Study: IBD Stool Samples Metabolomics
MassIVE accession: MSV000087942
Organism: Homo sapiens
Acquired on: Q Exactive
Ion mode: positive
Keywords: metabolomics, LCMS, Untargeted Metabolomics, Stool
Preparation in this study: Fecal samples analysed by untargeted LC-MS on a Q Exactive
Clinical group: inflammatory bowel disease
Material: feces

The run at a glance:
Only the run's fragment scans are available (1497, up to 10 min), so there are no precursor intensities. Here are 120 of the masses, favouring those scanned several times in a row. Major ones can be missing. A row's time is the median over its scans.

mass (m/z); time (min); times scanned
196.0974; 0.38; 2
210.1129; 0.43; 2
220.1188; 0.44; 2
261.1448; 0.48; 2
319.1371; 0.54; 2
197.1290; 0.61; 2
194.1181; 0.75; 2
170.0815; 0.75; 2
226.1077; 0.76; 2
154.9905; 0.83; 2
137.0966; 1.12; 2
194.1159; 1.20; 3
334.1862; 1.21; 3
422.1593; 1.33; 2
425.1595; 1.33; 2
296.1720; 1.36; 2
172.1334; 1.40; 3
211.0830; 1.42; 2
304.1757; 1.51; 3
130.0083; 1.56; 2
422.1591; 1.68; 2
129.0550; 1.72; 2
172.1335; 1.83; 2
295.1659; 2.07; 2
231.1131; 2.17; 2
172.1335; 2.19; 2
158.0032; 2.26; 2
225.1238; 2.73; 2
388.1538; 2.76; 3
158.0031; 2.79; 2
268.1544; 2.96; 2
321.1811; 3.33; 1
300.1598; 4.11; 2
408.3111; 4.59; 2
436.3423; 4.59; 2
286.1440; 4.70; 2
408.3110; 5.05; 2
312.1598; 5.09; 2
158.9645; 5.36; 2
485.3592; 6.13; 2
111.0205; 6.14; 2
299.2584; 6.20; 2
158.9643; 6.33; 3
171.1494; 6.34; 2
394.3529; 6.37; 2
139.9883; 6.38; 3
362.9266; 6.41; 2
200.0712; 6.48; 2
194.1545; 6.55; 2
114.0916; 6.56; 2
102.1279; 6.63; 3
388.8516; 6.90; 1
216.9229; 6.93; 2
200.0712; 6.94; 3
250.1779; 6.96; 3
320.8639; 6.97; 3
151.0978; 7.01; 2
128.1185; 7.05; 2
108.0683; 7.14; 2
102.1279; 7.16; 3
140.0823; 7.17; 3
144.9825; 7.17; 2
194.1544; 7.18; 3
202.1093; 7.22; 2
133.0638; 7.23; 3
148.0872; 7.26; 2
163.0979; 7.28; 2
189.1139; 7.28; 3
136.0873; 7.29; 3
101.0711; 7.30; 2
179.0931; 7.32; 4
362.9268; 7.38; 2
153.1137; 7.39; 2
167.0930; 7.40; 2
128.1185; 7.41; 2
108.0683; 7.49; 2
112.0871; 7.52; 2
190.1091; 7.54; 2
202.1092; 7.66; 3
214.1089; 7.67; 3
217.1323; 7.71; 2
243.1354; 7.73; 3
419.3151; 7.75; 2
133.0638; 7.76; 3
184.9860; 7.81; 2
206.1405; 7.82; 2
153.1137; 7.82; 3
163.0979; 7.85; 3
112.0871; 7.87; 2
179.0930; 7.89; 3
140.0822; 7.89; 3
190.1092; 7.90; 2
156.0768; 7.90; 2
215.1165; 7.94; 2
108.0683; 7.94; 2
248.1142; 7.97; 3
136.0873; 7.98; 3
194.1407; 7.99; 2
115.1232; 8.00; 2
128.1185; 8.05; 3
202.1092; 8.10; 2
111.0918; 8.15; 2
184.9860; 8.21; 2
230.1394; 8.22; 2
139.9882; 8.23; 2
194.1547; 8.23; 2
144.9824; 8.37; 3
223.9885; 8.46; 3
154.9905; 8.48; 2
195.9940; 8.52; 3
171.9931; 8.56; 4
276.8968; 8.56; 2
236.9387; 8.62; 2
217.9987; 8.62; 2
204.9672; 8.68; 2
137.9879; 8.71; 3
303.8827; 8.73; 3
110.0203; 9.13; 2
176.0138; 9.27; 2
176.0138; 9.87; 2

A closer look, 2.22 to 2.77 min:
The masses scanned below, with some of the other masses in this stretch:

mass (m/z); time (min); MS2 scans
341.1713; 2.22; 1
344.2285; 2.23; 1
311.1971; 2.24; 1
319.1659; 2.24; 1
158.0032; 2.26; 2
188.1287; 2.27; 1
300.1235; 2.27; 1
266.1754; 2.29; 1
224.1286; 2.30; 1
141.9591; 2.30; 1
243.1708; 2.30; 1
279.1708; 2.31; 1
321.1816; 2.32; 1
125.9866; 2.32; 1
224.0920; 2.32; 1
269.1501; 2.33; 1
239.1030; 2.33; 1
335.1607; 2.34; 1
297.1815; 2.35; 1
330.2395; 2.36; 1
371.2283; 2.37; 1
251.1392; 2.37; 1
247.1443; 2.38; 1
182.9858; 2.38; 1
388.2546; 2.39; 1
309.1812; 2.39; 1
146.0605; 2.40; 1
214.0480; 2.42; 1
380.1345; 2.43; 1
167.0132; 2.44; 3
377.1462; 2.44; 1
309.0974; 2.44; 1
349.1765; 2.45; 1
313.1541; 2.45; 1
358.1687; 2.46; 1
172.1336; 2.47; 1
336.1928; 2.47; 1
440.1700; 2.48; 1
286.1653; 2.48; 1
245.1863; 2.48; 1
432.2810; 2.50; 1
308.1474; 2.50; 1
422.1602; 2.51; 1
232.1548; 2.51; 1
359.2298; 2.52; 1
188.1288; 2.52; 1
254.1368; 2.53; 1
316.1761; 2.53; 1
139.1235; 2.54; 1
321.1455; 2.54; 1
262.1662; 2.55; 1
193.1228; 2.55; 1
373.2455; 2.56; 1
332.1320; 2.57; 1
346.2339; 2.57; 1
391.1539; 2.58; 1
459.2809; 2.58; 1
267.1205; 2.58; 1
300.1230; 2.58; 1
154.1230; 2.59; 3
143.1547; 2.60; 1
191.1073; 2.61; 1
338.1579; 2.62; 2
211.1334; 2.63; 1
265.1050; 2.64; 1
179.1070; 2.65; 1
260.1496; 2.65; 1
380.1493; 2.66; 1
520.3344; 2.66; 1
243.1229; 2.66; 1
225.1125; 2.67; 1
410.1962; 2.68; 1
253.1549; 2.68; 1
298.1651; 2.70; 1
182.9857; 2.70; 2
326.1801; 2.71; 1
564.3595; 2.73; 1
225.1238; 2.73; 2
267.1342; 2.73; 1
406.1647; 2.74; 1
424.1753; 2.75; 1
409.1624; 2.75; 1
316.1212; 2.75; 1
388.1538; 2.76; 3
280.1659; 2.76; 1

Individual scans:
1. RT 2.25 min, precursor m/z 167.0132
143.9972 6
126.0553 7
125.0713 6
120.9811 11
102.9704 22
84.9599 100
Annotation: Reads as calcium adduct ion (CaC5H7N2O2+).

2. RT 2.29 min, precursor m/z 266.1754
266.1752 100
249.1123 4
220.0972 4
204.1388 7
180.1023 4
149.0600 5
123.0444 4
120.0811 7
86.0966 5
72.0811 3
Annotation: Likely formula C15H23NO3 ([M+H]+, ion C15H24NO3+).

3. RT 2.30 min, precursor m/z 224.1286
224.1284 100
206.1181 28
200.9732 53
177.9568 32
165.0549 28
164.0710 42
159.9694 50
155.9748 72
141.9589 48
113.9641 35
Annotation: Composition C12H18NO3+; not identified further. A better scan would help confirm this. Much of the strong signal is not assigned to this ion.

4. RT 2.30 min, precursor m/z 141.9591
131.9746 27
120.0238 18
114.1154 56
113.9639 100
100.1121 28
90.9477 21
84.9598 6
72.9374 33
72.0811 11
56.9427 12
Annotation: Reads as inorganic or metal-containing ion.

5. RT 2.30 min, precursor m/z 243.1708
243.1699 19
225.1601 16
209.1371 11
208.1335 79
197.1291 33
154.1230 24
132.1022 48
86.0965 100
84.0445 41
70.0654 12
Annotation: Likely formula C12H22N2O3 ([M+H]+, ion C12H23N2O3+). Class: Carboxylic acids and derivatives. A better scan would help confirm this.
Assigned peaks:
- 243.1699 precursor
- 225.1601 C12H21N2O2+
- 208.1335 C12H18NO2+
- 197.1291 C10H17N2O2+
- 154.1230 C9H16NO+
- 132.1022 C6H14NO2+
- 86.0965 C5H12N+
- 84.0445 C4H6NO+
- 70.0654 C4H8N+

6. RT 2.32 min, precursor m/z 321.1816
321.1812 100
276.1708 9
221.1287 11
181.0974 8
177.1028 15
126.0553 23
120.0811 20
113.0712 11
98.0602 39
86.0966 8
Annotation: Small ions: 126.0553 C6H8NO2+, 120.0811 C8H10N+, 113.0712 C5H9N2O+, 98.0602 C5H8NO+, 86.0966 C5H12N+. Candidate ion formulas, none certain: C17H25N2O4+, score 0.35. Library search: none.

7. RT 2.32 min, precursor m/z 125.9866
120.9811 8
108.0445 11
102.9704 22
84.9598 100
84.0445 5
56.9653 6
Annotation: Reads as calcium adduct ion (CaC3H4NO2+).

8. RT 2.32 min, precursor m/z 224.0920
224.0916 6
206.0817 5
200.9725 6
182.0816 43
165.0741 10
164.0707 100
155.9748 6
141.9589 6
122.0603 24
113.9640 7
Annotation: Likely formula C11H13NO4 ([M+H]+, ion C11H14NO4+). A better scan would help confirm this.
Assigned peaks:
- 224.0916 precursor
- 206.0817 C11H12NO3+
- 182.0816 C9H12NO3+
- 164.0707 C9H10NO2+
- 122.0603 C7H8NO+

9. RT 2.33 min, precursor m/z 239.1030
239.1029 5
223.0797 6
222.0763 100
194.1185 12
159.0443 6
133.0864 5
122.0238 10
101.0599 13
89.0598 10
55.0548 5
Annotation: Composition C11H15N2O4+; not identified further.
Assigned peaks:
- 239.1029 precursor
- 222.0763 C11H12NO4+
- 159.0443 C10H7O2+
- 122.0238 C6H4NO2+
- 101.0599 C5H9O2+
- 89.0598 C4H9O2+
- 55.0548 C4H7+

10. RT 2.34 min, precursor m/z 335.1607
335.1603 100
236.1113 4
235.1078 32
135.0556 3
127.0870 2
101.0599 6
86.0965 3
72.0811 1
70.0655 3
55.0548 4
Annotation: Small ions: 127.0870 C6H11N2O+, 101.0599 C5H9O2+, 86.0965 C5H12N+, 70.0655 C4H8N+, 55.0548 C4H7+. Candidate ion formulas, none certain: C17H23N2O5+, score 0.40. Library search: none.

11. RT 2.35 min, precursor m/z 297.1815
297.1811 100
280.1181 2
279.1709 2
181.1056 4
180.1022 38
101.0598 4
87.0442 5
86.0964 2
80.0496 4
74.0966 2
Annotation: Composition C15H25N2O4+; not identified further. A better scan would help confirm this.
Assigned peaks:
- 297.1811 precursor
- 279.1709 C15H23N2O3+
- 180.1022 C10H14NO2+
- 101.0598 C5H9O2+
- 87.0442 C4H7O2+
- 86.0964 C5H12N+
- 80.0496 C5H6N+
- 74.0966 C4H12N+

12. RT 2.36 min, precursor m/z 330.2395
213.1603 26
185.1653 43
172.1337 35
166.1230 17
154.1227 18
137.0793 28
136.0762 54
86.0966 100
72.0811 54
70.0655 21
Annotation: Likely formula C16H31N3O4 ([M+H]+, ion C16H32N3O4+). A better scan would help confirm this.
Assigned peaks:
- 213.1603 C11H21N2O2+
- 185.1653 C10H21N2O+
- 172.1337 C9H18NO2+
- 166.1230 C10H16NO+
- 154.1227 C9H16NO+
- 136.0762 C8H10NO+
- 86.0966 C5H12N+
- 72.0811 C4H10N+
- 70.0655 C4H8N+

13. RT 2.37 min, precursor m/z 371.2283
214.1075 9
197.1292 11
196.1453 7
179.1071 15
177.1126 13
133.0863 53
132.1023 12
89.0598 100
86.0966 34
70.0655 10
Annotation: Small ions: 133.0863 C6H13O3+, 132.1023 C6H14NO2+, 89.0598 C4H9O2+, 86.0966 C5H12N+, 70.0655 C4H8N+. No formula scored well. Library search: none.

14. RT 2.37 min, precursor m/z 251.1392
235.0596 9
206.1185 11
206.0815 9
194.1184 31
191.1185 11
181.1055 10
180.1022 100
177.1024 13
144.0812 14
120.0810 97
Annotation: [M+H]+ of C13H18N2O3; a weak lead is COC(=O)C(Cc1ccccc1)NC(=O)C(C)N or something close to it. Class: Carboxylic acids and derivatives.
Assigned peaks:
- 206.1185 C12H16NO2+
- 206.0815 C11H12NO3+
- 194.1184 C11H16NO2+
- 191.1185 C11H15N2O+
- 180.1022 C10H14NO2+
- 177.1024 C10H13N2O+
- 144.0812 C10H10N+
- 120.0810 C8H10N+

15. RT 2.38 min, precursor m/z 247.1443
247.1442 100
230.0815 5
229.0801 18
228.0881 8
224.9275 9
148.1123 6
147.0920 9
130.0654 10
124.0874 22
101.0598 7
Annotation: Small ions: 148.1123 C10H14N+, 147.0920 C9H11N2+, 130.0654 C9H8N+, 124.0874 C6H10N3+, 101.0598 C5H9O2+. No formula scored well. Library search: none.

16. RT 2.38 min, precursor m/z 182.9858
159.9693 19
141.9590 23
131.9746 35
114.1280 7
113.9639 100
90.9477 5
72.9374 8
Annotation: Reads as inorganic or metal-containing ion.

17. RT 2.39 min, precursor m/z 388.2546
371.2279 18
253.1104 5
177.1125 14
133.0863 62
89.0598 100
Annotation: Likely Octaethylene glycol, OCCOCCOCCOCCOCCOCCOCCOCCO (C16H34O9, [M+NH4]+).
Structure candidates for C16H34O9 [M+NH4]+, most likely first:
- Octaethylene glycol, OCCOCCOCCOCCOCCOCCOCCOCCO, p=89%
- none of these, p=11%
Assigned peaks:
- 371.2279 C16H35O9+
- 177.1125 C8H17O4+ (*CCOCCOCCOCCO)
- 133.0863 C6H13O3+ (*CCOCCOCCO)
- 89.0598 C4H9O2+ (*CCOCCO)

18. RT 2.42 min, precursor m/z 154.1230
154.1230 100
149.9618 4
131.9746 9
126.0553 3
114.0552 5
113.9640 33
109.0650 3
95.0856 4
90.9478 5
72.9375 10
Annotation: Tentative composition C9H16NO+. A better scan would help confirm this.

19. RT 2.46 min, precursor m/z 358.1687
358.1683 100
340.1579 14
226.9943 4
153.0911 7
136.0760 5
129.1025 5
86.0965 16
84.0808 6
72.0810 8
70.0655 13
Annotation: Losses from the precursor: H2O to 340.1579. Small ions: 136.0760 C8H10NO+, 129.1025 C6H13N2O+, 86.0965 C5H12N+, 84.0808 C5H10N+, 72.0810 C4H10N+, 70.0655 C4H8N+. Candidate ion formulas, none certain: C17H28NO5S+, score 0.50. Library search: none.

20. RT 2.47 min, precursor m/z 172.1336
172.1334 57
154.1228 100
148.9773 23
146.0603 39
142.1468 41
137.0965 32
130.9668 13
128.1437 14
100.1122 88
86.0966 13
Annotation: Likely gabapentin, NCC1(CC(=O)O)CCCCC1 or a close isomer (C9H17NO2, [M+H]+).
Structure candidates for C9H17NO2 [M+H]+, most likely first:
- gabapentin, NCC1(CC(=O)O)CCCCC1, p=45%
- none of these, p=55%
Assigned peaks:
- 172.1334 precursor
- 154.1228 C9H16NO+
- 137.0965 C9H13O+
- 128.1437 C8H18N+
- 100.1122 C6H14N+
- 86.0966 C5H12N+

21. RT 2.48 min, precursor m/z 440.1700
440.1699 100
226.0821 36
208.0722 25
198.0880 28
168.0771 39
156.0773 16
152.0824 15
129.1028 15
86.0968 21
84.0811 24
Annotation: Candidate ion formulas, none certain: C16H30N3O9S+, score 0.66. Under C16H30N3O9S+: fragments: 226.0821 C9H12N3O4+, 208.0722 C9H10N3O3+, 198.0880 C8H12N3O3+, 168.0771 C7H10N3O2+, 156.0773 C6H10N3O2+, 152.0824 C7H10N3O+, 129.1028 C6H13N2O+, 86.0968 C5H12N+, 84.0811 C5H10N+. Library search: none.

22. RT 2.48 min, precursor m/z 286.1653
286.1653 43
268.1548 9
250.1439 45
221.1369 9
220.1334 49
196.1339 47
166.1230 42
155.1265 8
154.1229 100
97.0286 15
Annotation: Likely formula C14H23NO5 ([M+H]+, ion C14H24NO5+).
Structure candidates, most likely first:
- O=C1CC2(CCCCC2)CN1C1OC(CO)C(O)C1O as [M+H]+ (in silico), p=12%
- CC(C)CC1CC(=O)N(CC2(O)OCC(O)C(O)C2O)C1 as [M+H-H2O]+, p=3%
- none of these, p=85%
Assigned peaks:
- 286.1653 precursor
- 268.1548 C14H22NO4+
- 250.1439 C14H20NO3+
- 220.1334 C13H18NO2+
- 196.1339 C11H18NO2+
- 166.1230 C10H16NO+
- 154.1229 C9H16NO+
- 97.0286 C5H5O2+

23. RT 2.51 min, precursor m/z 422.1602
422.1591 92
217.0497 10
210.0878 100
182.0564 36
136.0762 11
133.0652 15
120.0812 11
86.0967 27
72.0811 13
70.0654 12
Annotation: Small ions: 136.0762 C8H10NO+, 120.0812 C8H10N+, 86.0967 C5H12N+, 72.0811 C4H10N+, 70.0654 C4H8N+. Candidate ion formulas, none certain: C16H28N3O8S+, score 0.11. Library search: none.

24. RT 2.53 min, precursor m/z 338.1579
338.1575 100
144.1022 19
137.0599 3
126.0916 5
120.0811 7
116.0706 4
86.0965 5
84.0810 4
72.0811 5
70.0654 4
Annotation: Likely formula C15H25NO6 ([M+Na]+, ion C15H25NNaO6+). This ion alone may not settle the call.
Assigned peaks:
- 338.1575 precursor
- 144.1022 C7H14NO2+
- 137.0599 C8H9O2+
- 126.0916 C7H12NO+
- 120.0811 C8H10N+
- 116.0706 C5H10NO2+
- 86.0965 C5H12N+
- 84.0810 C5H10N+
- 72.0811 C4H10N+
- 70.0654 C4H8N+

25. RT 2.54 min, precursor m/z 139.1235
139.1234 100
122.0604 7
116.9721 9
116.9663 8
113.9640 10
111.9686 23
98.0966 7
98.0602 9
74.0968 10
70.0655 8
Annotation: Tentative composition C8H15N2+. This spectrum alone may not be enough to confirm it.

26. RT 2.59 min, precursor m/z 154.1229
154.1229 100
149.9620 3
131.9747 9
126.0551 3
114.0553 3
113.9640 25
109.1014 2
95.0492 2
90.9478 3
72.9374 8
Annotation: Tentative composition C9H16NO+. A better scan would help confirm this.

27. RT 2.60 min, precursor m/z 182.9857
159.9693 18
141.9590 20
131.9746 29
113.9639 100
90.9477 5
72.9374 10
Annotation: Reads as inorganic or metal-containing ion.

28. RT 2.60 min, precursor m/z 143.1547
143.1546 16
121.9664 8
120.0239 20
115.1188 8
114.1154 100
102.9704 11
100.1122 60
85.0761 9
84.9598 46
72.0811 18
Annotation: Likely formula C8H18N2 ([M+H]+, ion C8H19N2+).
Assigned peaks:
- 143.1546 precursor
- 100.1122 C6H14N+
- 85.0761 C4H9N2+
- 72.0811 C4H10N+

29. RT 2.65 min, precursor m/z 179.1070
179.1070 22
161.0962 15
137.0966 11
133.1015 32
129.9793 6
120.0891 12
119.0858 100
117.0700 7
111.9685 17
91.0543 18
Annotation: Composition C11H15O2+; not identified further.
Assigned peaks:
- 179.1070 precursor
- 161.0962 C11H13O+
- 137.0966 C9H13O+
- 133.1015 C10H13+
- 119.0858 C9H11+
- 117.0700 C9H9+
- 91.0543 C7H7+

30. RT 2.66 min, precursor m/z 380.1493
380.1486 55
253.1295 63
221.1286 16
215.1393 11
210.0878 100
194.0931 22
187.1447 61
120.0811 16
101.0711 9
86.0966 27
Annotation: Small ions: 120.0811 C8H10N+, 101.0711 C4H9N2O+, 86.0966 C5H12N+. Candidate ion formulas, none certain: C14H26N3O7S+, score 0.39. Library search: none.

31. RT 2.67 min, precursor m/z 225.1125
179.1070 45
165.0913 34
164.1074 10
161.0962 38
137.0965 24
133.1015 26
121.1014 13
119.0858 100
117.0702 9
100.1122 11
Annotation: Composition C12H17O4+; not identified further.
Assigned peaks:
- 179.1070 C11H15O2+
- 165.0913 C10H13O2+
- 161.0962 C11H13O+
- 137.0965 C9H13O+
- 133.1015 C10H13+
- 121.1014 C9H13+
- 119.0858 C9H11+
- 117.0702 C9H9+

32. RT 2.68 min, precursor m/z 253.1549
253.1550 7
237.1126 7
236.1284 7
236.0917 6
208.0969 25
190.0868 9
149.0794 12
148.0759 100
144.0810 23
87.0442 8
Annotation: Likely formula C13H17NO3 ([M+NH4]+, ion C13H21N2O3+).
Assigned peaks:
- 253.1550 precursor
- 236.1284 C13H18NO3+
- 208.0969 C11H14NO3+
- 190.0868 C11H12NO2+
- 148.0759 C9H10NO+
- 144.0810 C10H10N+
- 87.0442 C4H7O2+

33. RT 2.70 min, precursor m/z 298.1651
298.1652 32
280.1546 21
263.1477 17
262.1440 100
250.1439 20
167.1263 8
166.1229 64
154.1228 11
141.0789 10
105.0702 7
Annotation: Composition C15H24NO5+; not identified further.
Assigned peaks:
- 298.1652 precursor
- 280.1546 C15H22NO4+
- 262.1440 C15H20NO3+
- 250.1439 C14H20NO3+
- 166.1229 C10H16NO+
- 154.1228 C9H16NO+
- 105.0702 C8H9+

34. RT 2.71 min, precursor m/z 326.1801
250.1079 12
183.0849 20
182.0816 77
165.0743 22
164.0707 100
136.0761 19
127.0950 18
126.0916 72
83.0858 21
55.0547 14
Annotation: Small ions: 136.0761 C8H10NO+, 126.0916 C7H12NO+, 83.0858 C6H11+, 55.0547 C4H7+. No formula scored well. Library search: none.

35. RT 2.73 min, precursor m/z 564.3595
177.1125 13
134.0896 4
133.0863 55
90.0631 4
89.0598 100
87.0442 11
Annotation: Level 2: dodecaethylene glycol | C24H50O13 | [M+NH4]+ | OCCOCCOCCOCCOCCOCCOCCOCCOCCOCCOCCOCCO.
Assigned peaks:
- 177.1125 C8H17O4+ (*CCOCCOCCOCCO)
- 133.0863 C6H13O3+ (*CCOCCOCCO)
- 89.0598 C4H9O2+ (*CCOCCO)
- 87.0442 C4H7O2+

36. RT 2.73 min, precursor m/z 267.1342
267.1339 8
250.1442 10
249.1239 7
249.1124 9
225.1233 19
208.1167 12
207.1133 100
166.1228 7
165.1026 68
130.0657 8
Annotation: Likely formula C13H18N2O4 ([M+H]+, ion C13H19N2O4+).
Assigned peaks:
- 267.1339 precursor
- 249.1239 C13H17N2O3+
- 225.1233 C11H17N2O3+
- 207.1133 C11H15N2O2+
- 166.1228 C10H16NO+
- 165.1026 C9H13N2O+
- 130.0657 C9H8N+

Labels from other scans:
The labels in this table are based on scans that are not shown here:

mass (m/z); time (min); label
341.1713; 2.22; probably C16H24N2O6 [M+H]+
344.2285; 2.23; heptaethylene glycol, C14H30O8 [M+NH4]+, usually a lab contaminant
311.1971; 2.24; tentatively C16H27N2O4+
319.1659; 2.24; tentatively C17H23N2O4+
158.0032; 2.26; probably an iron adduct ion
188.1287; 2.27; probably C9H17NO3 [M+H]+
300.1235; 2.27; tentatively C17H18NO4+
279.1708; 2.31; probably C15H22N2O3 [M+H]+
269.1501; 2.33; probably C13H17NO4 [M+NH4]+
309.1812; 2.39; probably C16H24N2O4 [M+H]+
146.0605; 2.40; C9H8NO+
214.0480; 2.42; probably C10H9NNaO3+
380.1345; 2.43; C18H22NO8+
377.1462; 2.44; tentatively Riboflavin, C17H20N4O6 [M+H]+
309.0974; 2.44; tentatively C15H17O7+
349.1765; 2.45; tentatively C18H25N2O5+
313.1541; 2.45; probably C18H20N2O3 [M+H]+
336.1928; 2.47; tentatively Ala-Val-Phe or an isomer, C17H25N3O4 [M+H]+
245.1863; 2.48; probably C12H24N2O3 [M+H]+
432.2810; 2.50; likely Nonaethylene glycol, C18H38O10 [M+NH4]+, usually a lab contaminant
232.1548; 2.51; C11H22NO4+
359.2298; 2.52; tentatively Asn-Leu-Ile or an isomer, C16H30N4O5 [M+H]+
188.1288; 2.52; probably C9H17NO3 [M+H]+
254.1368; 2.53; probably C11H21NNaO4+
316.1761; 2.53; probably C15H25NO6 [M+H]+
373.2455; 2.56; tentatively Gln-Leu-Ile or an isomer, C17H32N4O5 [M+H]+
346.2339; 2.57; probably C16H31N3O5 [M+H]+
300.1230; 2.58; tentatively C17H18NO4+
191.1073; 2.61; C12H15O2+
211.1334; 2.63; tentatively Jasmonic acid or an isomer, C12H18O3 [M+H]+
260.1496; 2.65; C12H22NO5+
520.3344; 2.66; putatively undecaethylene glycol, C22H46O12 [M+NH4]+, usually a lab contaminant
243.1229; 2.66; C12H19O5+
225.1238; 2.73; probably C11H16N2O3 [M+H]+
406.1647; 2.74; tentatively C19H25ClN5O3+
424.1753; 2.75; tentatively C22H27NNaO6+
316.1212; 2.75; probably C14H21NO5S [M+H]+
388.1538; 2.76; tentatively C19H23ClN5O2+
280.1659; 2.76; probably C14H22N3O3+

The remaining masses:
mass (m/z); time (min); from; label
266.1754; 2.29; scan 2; probably C15H23NO3 [M+H]+
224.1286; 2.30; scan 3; probably C12H18NO3+ (the spectrum may be mixed)
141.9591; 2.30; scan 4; probably an inorganic or metal-containing ion
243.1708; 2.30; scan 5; probably C12H22N2O3 [M+H]+
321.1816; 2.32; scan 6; unknown
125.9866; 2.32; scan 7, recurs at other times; probably a calcium adduct ion (perhaps background, or a peak's tail)
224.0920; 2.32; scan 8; probably C11H13NO4 [M+H]+
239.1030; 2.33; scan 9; C11H15N2O4+
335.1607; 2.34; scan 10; unknown
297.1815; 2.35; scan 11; probably C15H25N2O4+
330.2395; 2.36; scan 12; probably C16H31N3O4 [M+H]+
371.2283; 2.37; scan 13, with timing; probably [M+H]+ of the molecule that gives 388.2546 (likely Octaethylene glycol), usually a lab contaminant
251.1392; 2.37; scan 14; tentatively COC(=O)C(Cc1ccccc1)NC(=O)C(C)N or an isomer, C13H18N2O3 [M+H]+
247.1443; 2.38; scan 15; unknown
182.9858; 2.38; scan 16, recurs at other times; probably an inorganic or metal-containing ion (perhaps background, or a peak's tail)
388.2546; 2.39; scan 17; likely Octaethylene glycol, C16H34O9 [M+NH4]+, usually a lab contaminant
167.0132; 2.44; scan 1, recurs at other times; probably a calcium adduct ion (perhaps background, or a peak's tail)
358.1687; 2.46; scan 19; unknown
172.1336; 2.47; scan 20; likely gabapentin or an isomer, C9H17NO2 [M+H]+
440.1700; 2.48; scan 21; unknown
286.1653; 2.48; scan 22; probably C14H23NO5 [M+H]+
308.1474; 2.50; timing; probably [M+Na]+ of the molecule that gives 286.1653 (C14H23NO5)
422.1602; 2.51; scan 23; unknown
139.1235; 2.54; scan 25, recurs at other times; tentatively C8H15N2+ (perhaps background, or a peak's tail)
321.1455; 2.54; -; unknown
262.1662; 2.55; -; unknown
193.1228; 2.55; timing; probably [M+H-H2O]+ of the molecule that gives 211.1334 (tentatively Jasmonic acid or an isomer)
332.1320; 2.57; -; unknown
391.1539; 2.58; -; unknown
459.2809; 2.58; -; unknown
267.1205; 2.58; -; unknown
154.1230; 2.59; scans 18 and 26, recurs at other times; tentatively C9H16NO+ (perhaps background, or a peak's tail)
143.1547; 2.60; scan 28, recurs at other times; probably C8H18N2 [M+H]+ (perhaps background, or a peak's tail)
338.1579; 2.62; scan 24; probably C15H25NO6 [M+Na]+
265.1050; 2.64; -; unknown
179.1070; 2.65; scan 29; C11H15O2+
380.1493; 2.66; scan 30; unknown
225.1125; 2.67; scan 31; C12H17O4+
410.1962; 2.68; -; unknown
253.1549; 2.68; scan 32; probably C13H17NO3 [M+NH4]+
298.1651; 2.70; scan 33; C15H24NO5+
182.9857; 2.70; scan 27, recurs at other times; probably an inorganic or metal-containing ion (perhaps background, or a peak's tail)
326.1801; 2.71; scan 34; unknown
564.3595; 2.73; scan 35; putatively dodecaethylene glycol, C24H50O13 [M+NH4]+, usually a lab contaminant
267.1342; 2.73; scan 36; probably C13H18N2O4 [M+H]+
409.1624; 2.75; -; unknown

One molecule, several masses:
- At 2.39 min, 2 masses probably come from one molecule, likely Octaethylene glycol (C16H34O9), usually a lab contaminant: 388.2546 [M+NH4]+ and 371.2283 [M+H]+.
- At 2.48 min, 2 masses probably come from one molecule, C14H23NO5: 286.1653 [M+H]+ and 308.1474 [M+Na]+.
- At 2.63 min, 2 masses probably come from one molecule, tentatively Jasmonic acid or an isomer (C12H18O3): 211.1334 [M+H]+ and 193.1228 [M+H-H2O]+.